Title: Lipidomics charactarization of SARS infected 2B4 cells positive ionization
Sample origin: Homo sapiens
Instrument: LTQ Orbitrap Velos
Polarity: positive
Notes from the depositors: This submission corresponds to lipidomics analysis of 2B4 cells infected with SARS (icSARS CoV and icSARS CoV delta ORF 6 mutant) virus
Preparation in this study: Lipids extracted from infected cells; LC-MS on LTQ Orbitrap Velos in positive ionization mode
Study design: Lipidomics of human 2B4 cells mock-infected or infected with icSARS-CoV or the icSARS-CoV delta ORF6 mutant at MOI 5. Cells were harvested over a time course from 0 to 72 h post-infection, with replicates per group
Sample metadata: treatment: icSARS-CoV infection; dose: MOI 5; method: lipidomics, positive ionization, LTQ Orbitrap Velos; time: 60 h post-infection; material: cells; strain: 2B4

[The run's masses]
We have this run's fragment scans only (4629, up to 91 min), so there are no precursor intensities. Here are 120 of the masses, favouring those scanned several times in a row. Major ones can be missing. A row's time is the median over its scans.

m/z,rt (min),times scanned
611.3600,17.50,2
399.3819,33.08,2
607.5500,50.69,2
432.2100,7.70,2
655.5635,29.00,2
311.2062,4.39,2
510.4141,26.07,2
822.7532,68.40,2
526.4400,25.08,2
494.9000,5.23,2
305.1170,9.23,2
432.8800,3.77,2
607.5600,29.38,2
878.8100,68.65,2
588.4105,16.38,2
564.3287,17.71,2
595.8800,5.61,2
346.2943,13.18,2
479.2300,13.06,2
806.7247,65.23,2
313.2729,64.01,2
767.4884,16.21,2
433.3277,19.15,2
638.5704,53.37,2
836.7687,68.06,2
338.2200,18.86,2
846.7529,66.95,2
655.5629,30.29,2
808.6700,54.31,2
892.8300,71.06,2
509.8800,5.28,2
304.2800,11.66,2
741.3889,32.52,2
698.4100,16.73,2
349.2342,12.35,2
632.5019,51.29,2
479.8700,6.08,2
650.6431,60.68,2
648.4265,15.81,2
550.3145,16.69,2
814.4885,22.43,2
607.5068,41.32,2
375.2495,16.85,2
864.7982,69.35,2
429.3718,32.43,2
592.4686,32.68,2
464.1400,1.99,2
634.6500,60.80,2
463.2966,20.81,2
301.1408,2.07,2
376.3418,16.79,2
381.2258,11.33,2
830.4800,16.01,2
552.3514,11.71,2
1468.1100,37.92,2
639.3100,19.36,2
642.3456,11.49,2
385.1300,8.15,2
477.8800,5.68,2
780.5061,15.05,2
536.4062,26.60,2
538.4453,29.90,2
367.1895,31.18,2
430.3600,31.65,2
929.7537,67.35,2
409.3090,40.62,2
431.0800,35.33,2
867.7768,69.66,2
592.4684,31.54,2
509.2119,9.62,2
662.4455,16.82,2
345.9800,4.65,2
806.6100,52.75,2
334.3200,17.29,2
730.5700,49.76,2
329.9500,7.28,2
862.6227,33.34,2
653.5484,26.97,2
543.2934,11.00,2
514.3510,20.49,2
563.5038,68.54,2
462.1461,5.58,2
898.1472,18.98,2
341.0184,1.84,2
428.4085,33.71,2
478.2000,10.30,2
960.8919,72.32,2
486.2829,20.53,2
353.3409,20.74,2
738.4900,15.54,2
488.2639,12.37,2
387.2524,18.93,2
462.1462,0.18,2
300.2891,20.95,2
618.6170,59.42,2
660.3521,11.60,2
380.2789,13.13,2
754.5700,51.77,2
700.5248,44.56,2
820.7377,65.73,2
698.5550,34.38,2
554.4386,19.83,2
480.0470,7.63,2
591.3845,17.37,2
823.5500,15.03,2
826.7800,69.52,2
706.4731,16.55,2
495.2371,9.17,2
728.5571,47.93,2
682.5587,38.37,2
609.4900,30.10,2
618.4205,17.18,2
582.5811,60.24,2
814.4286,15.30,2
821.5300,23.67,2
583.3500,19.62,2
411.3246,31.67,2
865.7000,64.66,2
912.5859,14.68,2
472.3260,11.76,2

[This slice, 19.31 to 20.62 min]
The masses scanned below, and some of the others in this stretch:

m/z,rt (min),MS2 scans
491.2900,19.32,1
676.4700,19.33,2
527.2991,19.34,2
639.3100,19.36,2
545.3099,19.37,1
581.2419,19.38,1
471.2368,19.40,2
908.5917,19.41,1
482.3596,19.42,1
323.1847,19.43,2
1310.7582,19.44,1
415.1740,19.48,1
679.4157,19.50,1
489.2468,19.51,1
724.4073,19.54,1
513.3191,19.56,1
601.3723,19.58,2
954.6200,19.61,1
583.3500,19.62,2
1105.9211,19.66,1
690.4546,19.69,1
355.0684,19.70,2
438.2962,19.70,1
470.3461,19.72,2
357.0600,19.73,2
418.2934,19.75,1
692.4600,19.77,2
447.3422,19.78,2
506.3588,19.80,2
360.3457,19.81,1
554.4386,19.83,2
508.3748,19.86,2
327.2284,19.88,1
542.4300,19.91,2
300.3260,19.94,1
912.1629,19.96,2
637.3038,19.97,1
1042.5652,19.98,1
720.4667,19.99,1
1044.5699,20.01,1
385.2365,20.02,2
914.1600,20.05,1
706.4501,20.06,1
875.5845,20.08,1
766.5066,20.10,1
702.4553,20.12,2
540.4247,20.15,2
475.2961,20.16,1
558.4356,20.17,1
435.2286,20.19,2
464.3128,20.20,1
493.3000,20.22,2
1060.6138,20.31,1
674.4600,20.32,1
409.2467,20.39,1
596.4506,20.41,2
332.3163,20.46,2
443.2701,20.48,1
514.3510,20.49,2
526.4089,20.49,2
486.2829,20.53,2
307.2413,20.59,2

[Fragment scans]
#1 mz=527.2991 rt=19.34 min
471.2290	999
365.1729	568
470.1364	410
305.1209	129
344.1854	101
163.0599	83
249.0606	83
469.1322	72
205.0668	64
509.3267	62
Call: Tentative composition C31H43O7+. This scan alone may not settle the call. Some main peaks are unassigned, so the spectrum may be mixed.

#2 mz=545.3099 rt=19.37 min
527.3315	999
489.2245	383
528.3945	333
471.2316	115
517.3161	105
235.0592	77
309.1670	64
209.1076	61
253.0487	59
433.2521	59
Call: Tentative composition C31H45O8+. This ion alone may not settle the call. Some main peaks are unassigned, so the spectrum may be mixed.

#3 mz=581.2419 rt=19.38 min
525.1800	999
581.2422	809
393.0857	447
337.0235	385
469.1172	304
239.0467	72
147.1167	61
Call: Mass differences fit C4H8 to 525.1800. Small ions: 147.1167 C11H15+. Formula: undetermined. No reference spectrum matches.

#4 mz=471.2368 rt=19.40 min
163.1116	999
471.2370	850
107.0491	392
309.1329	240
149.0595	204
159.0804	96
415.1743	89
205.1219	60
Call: Ion C27H35O7+, likely [M+H]+ of C27H34O7; structure open.
Chance of each structure for C27H34O7 [M+H]+: 0.17 CC(C)(C)c1cc(CCC(=O)OCC2(COC(=O)CCc3ccc(O)cc3)COC2)ccc1O (in silico); 0.83 none of these
Annotated peaks: 107.0491 = C7H7O+; 149.0595 = C9H9O2+; 159.0804 = C11H11O+; 163.1116 = C11H15O+; 205.1219 = C13H17O2+; 309.1329 = C16H21O6+; 415.1743 = C23H27O7+; 471.2370 = C27H35O7+ (precursor)

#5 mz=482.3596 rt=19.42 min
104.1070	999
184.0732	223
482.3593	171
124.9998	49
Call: Likely the lipid LPC O-16:0 (C24H52NO6P, [M+H]+).
Annotated peaks: 104.1070 = C5H14NO+; 124.9998 = C2H6O4P+; 184.0732 = C5H15NO4P+; 482.3593 = C24H53NO6P+ (precursor)

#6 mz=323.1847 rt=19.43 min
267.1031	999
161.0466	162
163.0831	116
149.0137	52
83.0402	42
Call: Tentative composition C18H27O5+. This scan alone may not settle the call. Some main peaks are unassigned, so the spectrum may be mixed.

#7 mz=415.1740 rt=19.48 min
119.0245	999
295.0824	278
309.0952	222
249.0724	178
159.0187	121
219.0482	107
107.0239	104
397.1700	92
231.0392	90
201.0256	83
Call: Composition C23H27O7+; not identified further. This scan alone may not settle the call. Some main peaks are unassigned, so the spectrum may be mixed.

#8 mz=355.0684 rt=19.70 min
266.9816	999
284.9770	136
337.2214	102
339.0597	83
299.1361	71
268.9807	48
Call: Reads as inorganic or metal-containing ion.

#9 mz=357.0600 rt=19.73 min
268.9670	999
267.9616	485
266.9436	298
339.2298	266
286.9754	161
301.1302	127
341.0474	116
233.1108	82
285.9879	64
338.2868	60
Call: Reads as inorganic or metal-containing ion. This scan alone may not settle the call.

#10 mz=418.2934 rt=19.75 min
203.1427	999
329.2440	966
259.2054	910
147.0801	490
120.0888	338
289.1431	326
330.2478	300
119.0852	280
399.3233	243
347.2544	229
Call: Tentative composition C25H40NO4+. This scan alone may not settle the call.
Annotated peaks: 119.0852 = C9H11+; 147.0801 = C10H11O+; 203.1427 = C14H19O+; 259.2054 = C18H27O+; 289.1431 = C17H21O4+

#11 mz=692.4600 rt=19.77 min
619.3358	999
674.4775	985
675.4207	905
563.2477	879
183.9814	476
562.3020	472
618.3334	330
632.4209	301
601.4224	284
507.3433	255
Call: Tentative composition C41H62N3O6+. This scan alone may not settle the call. Some main peaks are unassigned, so the spectrum may be mixed.

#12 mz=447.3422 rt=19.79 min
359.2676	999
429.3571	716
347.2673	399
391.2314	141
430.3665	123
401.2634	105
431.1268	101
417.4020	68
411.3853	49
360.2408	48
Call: Tentative composition C26H48NaO4+. This scan alone may not settle the call. Some main peaks are unassigned, so the spectrum may be mixed.

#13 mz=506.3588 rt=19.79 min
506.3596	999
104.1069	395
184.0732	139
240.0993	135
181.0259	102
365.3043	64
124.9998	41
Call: Ion C26H53NO6P+, likely [M+H]+ of C26H52NO6P; structure open. Class: Glycerophospholipids.
Annotated peaks: 104.1069 = C5H14NO+; 124.9998 = C2H6O4P+; 181.0259 = C5H10O5P+; 184.0732 = C5H15NO4P+; 240.0993 = C8H19NO5P+; 365.3043 = C23H41O3+; 506.3596 = C26H53NO6P+ (precursor)

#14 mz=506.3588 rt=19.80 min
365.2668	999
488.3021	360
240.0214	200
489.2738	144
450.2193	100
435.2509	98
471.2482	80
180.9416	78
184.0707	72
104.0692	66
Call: Tentative composition C26H53NO6P+.

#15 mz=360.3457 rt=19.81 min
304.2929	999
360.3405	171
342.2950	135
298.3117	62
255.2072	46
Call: Tentative composition C21H46NO3+. This scan alone may not settle the call. Some main peaks are unassigned, so the spectrum may be mixed.

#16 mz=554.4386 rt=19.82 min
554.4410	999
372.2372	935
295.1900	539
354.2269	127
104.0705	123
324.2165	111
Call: Formula candidates: C32H60NO6+ 0.67. If C32H60NO6+: fragment formulas: 372.2372 C19H34NO6+, 354.2269 C19H32NO5+, 324.2165 C18H30NO4+, 295.1900 C17H27O4+. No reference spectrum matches.

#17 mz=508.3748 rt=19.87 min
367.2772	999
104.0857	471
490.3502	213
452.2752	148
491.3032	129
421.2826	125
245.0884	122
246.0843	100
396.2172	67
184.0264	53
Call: Tentative composition C26H55NO6P+. This scan alone may not settle the call. Some main peaks are unassigned, so the spectrum may be mixed.

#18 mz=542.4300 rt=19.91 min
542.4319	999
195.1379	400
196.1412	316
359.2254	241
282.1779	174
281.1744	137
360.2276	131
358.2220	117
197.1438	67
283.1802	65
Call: Formula: undetermined. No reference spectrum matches.

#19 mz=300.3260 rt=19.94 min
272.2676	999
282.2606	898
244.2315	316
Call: Composition C19H42NO+; not identified further. This scan alone may not settle the call. Some main peaks are unassigned, so the spectrum may be mixed.

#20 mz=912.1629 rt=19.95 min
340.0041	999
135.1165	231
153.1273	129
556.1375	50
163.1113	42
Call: Tentatively 3-Hydroxy-3-methylglutaryl-CoA, CC(O)(CC(=O)O)CC(=O)SCCNC(=O)CCNC(=O)C(O)C(C)(C)COP(=O)(O)OP(=O)(O)OCC1OC(n2cnc3c(N)ncnc32)C(O)C1OP(=O)(O)O or a related isomer (C27H44N7O20P3S, [M+H]+).
Chance of each structure for C27H44N7O20P3S [M+H]+: 0.38 3-Hydroxy-3-methylglutaryl-CoA, CC(O)(CC(=O)O)CC(=O)SCCNC(=O)CCNC(=O)C(O)C(C)(C)COP(=O)(O)OP(=O)(O)OCC1OC(n2cnc3c(N)ncnc32)C(O)C1OP(=O)(O)O; 0.62 none of these
Annotated peaks: 135.1165 = C10H15+; 153.1273 = C10H17O+

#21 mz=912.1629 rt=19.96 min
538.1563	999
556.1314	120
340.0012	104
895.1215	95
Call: Likely 3-Hydroxy-3-methylglutaryl-CoA, CC(O)(CC(=O)O)CC(=O)SCCNC(=O)CCNC(=O)C(O)C(C)(C)COP(=O)(O)OP(=O)(O)OCC1OC(n2cnc3c(N)ncnc32)C(O)C1OP(=O)(O)O or a close isomer (C27H44N7O20P3S, [M+H]+).
Chance of each structure for C27H44N7O20P3S [M+H]+: 0.48 3-Hydroxy-3-methylglutaryl-CoA, CC(O)(CC(=O)O)CC(=O)SCCNC(=O)CCNC(=O)C(O)C(C)(C)COP(=O)(O)OP(=O)(O)OCC1OC(n2cnc3c(N)ncnc32)C(O)C1OP(=O)(O)O; 0.10 3-Hydroxyadipyl-CoA, CC(C)(COP(=O)(O)OP(=O)(O)OCC1OC(n2cnc3c(N)ncnc32)C(O)C1OP(=O)(O)O)C(O)C(=O)NCCC(=O)NCCSC(=O)CC(O)CCC(=O)O; 0.04 2-hydroxyadipoyl-CoA, CC(C)(COP(=O)(O)OP(=O)(O)OCC1OC(n2cnc3c(N)ncnc32)C(O)C1OP(=O)(O)O)C(O)C(=O)NCCC(=O)NCCSC(=O)C(O)CCCC(=O)O; 0.03 CC(O)(CCC(=O)SCCNC(=O)CCNC(=O)C(O)C(C)(C)COP(=O)(O)OP(=O)(O)OCC1OC(n2cnc3c(N)ncnc32)C(O)C1OP(=O)(O)O)C(=O)O; 0.35 none of these

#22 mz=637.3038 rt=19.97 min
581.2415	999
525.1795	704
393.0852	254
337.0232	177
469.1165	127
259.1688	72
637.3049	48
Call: Tentatively CC(C)(C)c1ccc(OP2(=O)OCC3(CO2)COP(=O)(Oc2ccc(C(C)(C)C)cc2C(C)(C)C)OC3)c(C(C)(C)C)c1 (C33H50O8P2, [M+H]+). This scan alone may not settle the call.
Chance of each structure for C33H50O8P2 [M+H]+: 0.60 CC(C)(C)c1ccc(OP2(=O)OCC3(CO2)COP(=O)(Oc2ccc(C(C)(C)C)cc2C(C)(C)C)OC3)c(C(C)(C)C)c1; 0.40 none of these
Annotated peaks: 259.1688 = C17H23O2+; 337.0232 = C11H15O8P2+; 393.0852 = C15H23O8P2+; 469.1165 = C21H27O8P2+; 525.1795 = C25H35O8P2+; 581.2415 = C29H43O8P2+; 637.3049 = C33H51O8P2+ (precursor)

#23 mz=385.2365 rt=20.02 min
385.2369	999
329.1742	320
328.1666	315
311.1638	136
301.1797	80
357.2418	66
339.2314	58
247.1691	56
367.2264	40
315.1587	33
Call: Composition C24H33O4+; not identified further.
Annotated peaks: 247.1691 = C16H23O2+; 301.1797 = C19H25O3+; 311.1638 = C20H23O3+; 315.1587 = C19H23O4+; 328.1666 = C20H24O4+•; 329.1742 = C20H25O4+; 339.2314 = C23H31O2+; 357.2418 = C23H33O3+; 367.2264 = C24H31O3+; 385.2369 = C24H33O4+ (precursor)

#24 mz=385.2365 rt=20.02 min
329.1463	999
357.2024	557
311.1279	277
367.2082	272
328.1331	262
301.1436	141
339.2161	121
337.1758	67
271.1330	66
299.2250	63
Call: Composition C24H33O4+; not identified further. This scan alone may not settle the call. Some main peaks are unassigned, so the spectrum may be mixed.

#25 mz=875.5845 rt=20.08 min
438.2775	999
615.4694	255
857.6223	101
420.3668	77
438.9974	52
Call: Tentative composition C42H89N2O12P2+. This ion alone may not settle the call.
Annotated peaks: 420.3668 = C23H50NO5+; 615.4694 = C30H68N2O8P+

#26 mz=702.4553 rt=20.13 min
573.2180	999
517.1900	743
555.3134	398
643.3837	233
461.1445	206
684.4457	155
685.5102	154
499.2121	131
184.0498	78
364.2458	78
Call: Mass differences fit H2O to 684.4457, C3H9N to 643.3837. Formula: undetermined. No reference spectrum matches.

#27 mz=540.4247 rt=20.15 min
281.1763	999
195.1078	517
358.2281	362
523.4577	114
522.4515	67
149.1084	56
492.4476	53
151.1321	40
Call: Tentative composition C31H58NO6+. This scan alone may not settle the call.
Annotated peaks: 281.1763 = C19H23NO+•

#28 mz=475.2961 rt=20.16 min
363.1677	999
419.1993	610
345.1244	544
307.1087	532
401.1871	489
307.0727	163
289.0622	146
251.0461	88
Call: Tentative composition C28H44O4P+. Some main peaks are unassigned, so the spectrum may be mixed.

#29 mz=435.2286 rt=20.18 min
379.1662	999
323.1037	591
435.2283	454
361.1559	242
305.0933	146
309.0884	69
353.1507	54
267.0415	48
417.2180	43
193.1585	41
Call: Mass differences fit C4H8 to 379.1662. Formula candidates: C24H36O5P+ 0.48. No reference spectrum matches.

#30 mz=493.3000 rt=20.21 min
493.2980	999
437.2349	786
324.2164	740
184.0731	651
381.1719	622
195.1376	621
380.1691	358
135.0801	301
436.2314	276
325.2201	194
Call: Small ions: 135.0801 C9H11O+. Formula: undetermined. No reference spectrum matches.

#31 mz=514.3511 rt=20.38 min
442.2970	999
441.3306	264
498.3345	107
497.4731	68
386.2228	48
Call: Tentative composition C31H48NO5+. This scan alone may not settle the call.

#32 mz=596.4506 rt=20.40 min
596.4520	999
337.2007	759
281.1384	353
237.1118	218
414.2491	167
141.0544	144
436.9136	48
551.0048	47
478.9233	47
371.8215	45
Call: Formula candidates: C34H62NO7+ 0.81. If C34H62NO7+: assigned ions: 414.2491 C21H36NO7+, 337.2007 C19H29O5+, 281.1384 C15H21O5+, 237.1118 C13H17O4+, 141.0544 C7H9O3+. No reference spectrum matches.

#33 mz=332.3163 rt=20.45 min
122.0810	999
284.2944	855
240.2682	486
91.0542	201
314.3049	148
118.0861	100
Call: Formula candidates: C19H42NO3+ 0.81. Top candidate: [M+H]+ of C19H41NO3. If C19H42NO3+: peaks explained: 314.3049 C19H40NO2+, 284.2944 C18H38NO+, 240.2682 C16H34N+, 122.0810 C4H12NO3+, 118.0861 C5H12NO2+, 91.0542 C7H7+. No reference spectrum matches.

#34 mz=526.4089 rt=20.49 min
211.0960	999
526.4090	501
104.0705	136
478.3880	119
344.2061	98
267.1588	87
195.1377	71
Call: Tentative composition C30H56NO6+. This scan alone may not settle the call.
Annotated peaks: 104.0705 = C4H10NO2+; 195.1377 = C12H19O2+; 211.0960 = C11H15O4+; 267.1588 = C15H23O4+; 344.2061 = C17H30NO6+; 478.3880 = C29H52NO4+; 526.4090 = C30H56NO6+ (precursor)

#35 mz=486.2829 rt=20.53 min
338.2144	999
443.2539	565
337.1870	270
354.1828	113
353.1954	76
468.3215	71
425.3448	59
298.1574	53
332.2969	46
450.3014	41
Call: Tentative composition C28H40NO6+. This scan alone may not settle the call.

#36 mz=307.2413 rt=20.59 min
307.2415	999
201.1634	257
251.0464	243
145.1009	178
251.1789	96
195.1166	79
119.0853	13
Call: Mass differences fit C4H8 to 251.1789. Small ions: 145.1009 C11H13+, 119.0853 C9H11+. Formula: undetermined. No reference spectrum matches.

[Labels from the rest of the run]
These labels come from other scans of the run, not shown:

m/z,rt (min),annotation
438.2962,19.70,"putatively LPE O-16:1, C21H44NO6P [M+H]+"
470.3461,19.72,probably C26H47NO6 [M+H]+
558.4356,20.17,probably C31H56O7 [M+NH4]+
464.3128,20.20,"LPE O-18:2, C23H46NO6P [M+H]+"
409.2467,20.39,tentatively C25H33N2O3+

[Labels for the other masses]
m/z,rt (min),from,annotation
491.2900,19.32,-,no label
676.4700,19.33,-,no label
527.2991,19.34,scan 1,tentatively C31H43O7+ (the spectrum may be mixed)
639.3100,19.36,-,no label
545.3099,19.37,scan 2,tentatively C31H45O8+ (the spectrum may be mixed)
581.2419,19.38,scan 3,no label
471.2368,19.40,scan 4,probably C27H34O7 [M+H]+
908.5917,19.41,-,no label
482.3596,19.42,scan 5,"likely LPC O-16:0, C24H52NO6P [M+H]+"
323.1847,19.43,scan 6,tentatively C18H27O5+ (the spectrum may be mixed)
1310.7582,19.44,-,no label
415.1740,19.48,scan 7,probably C23H27O7+ (the spectrum may be mixed)
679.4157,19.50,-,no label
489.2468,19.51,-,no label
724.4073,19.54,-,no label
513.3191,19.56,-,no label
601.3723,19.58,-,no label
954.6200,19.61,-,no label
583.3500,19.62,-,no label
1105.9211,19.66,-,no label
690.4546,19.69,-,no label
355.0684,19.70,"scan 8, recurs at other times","probably an inorganic or metal-containing ion (perhaps background, or a peak's tail)"
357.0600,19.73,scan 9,probably an inorganic or metal-containing ion
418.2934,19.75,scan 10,tentatively C25H40NO4+
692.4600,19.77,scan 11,tentatively C41H62N3O6+ (the spectrum may be mixed)
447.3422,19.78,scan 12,tentatively C26H48NaO4+ (the spectrum may be mixed)
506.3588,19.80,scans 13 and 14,probably C26H52NO6P [M+H]+
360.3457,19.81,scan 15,tentatively C21H46NO3+ (the spectrum may be mixed)
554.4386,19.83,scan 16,no label
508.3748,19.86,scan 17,tentatively C26H55NO6P+ (the spectrum may be mixed)
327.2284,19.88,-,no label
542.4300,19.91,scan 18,no label
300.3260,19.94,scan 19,probably C19H42NO+ (the spectrum may be mixed)
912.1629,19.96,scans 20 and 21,"likely 3-Hydroxy-3-methylglutaryl-CoA or an isomer, C27H44N7O20P3S [M+H]+"
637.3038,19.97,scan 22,"tentatively CC(C)(C)c1ccc(OP2(=O)OCC3(CO2)COP(=O)(Oc2ccc(C(C)(C)C)cc2C(C)(C)C)OC3)c(C(C)(C)C)c1, C33H50O8P2 [M+H]+, usually a lab contaminant"
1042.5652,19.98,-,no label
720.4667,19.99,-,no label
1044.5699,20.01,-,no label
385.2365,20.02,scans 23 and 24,C24H33O4+
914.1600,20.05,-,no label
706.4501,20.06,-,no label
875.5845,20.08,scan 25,tentatively C42H89N2O12P2+
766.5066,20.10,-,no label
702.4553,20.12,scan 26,no label
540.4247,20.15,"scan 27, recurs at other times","tentatively C31H58NO6+ (perhaps background, or a peak's tail)"
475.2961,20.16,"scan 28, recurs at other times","tentatively C28H44O4P+ (the spectrum may be mixed) (perhaps background, or a peak's tail)"
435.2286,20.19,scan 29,no label
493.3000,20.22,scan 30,no label
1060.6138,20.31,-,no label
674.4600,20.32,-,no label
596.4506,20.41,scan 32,no label
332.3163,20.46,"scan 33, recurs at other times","no label (perhaps background, or a peak's tail)"
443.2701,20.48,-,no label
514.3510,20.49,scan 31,tentatively C31H48NO5+
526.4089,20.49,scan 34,tentatively C30H56NO6+
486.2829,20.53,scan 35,tentatively C28H40NO6+
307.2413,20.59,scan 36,no label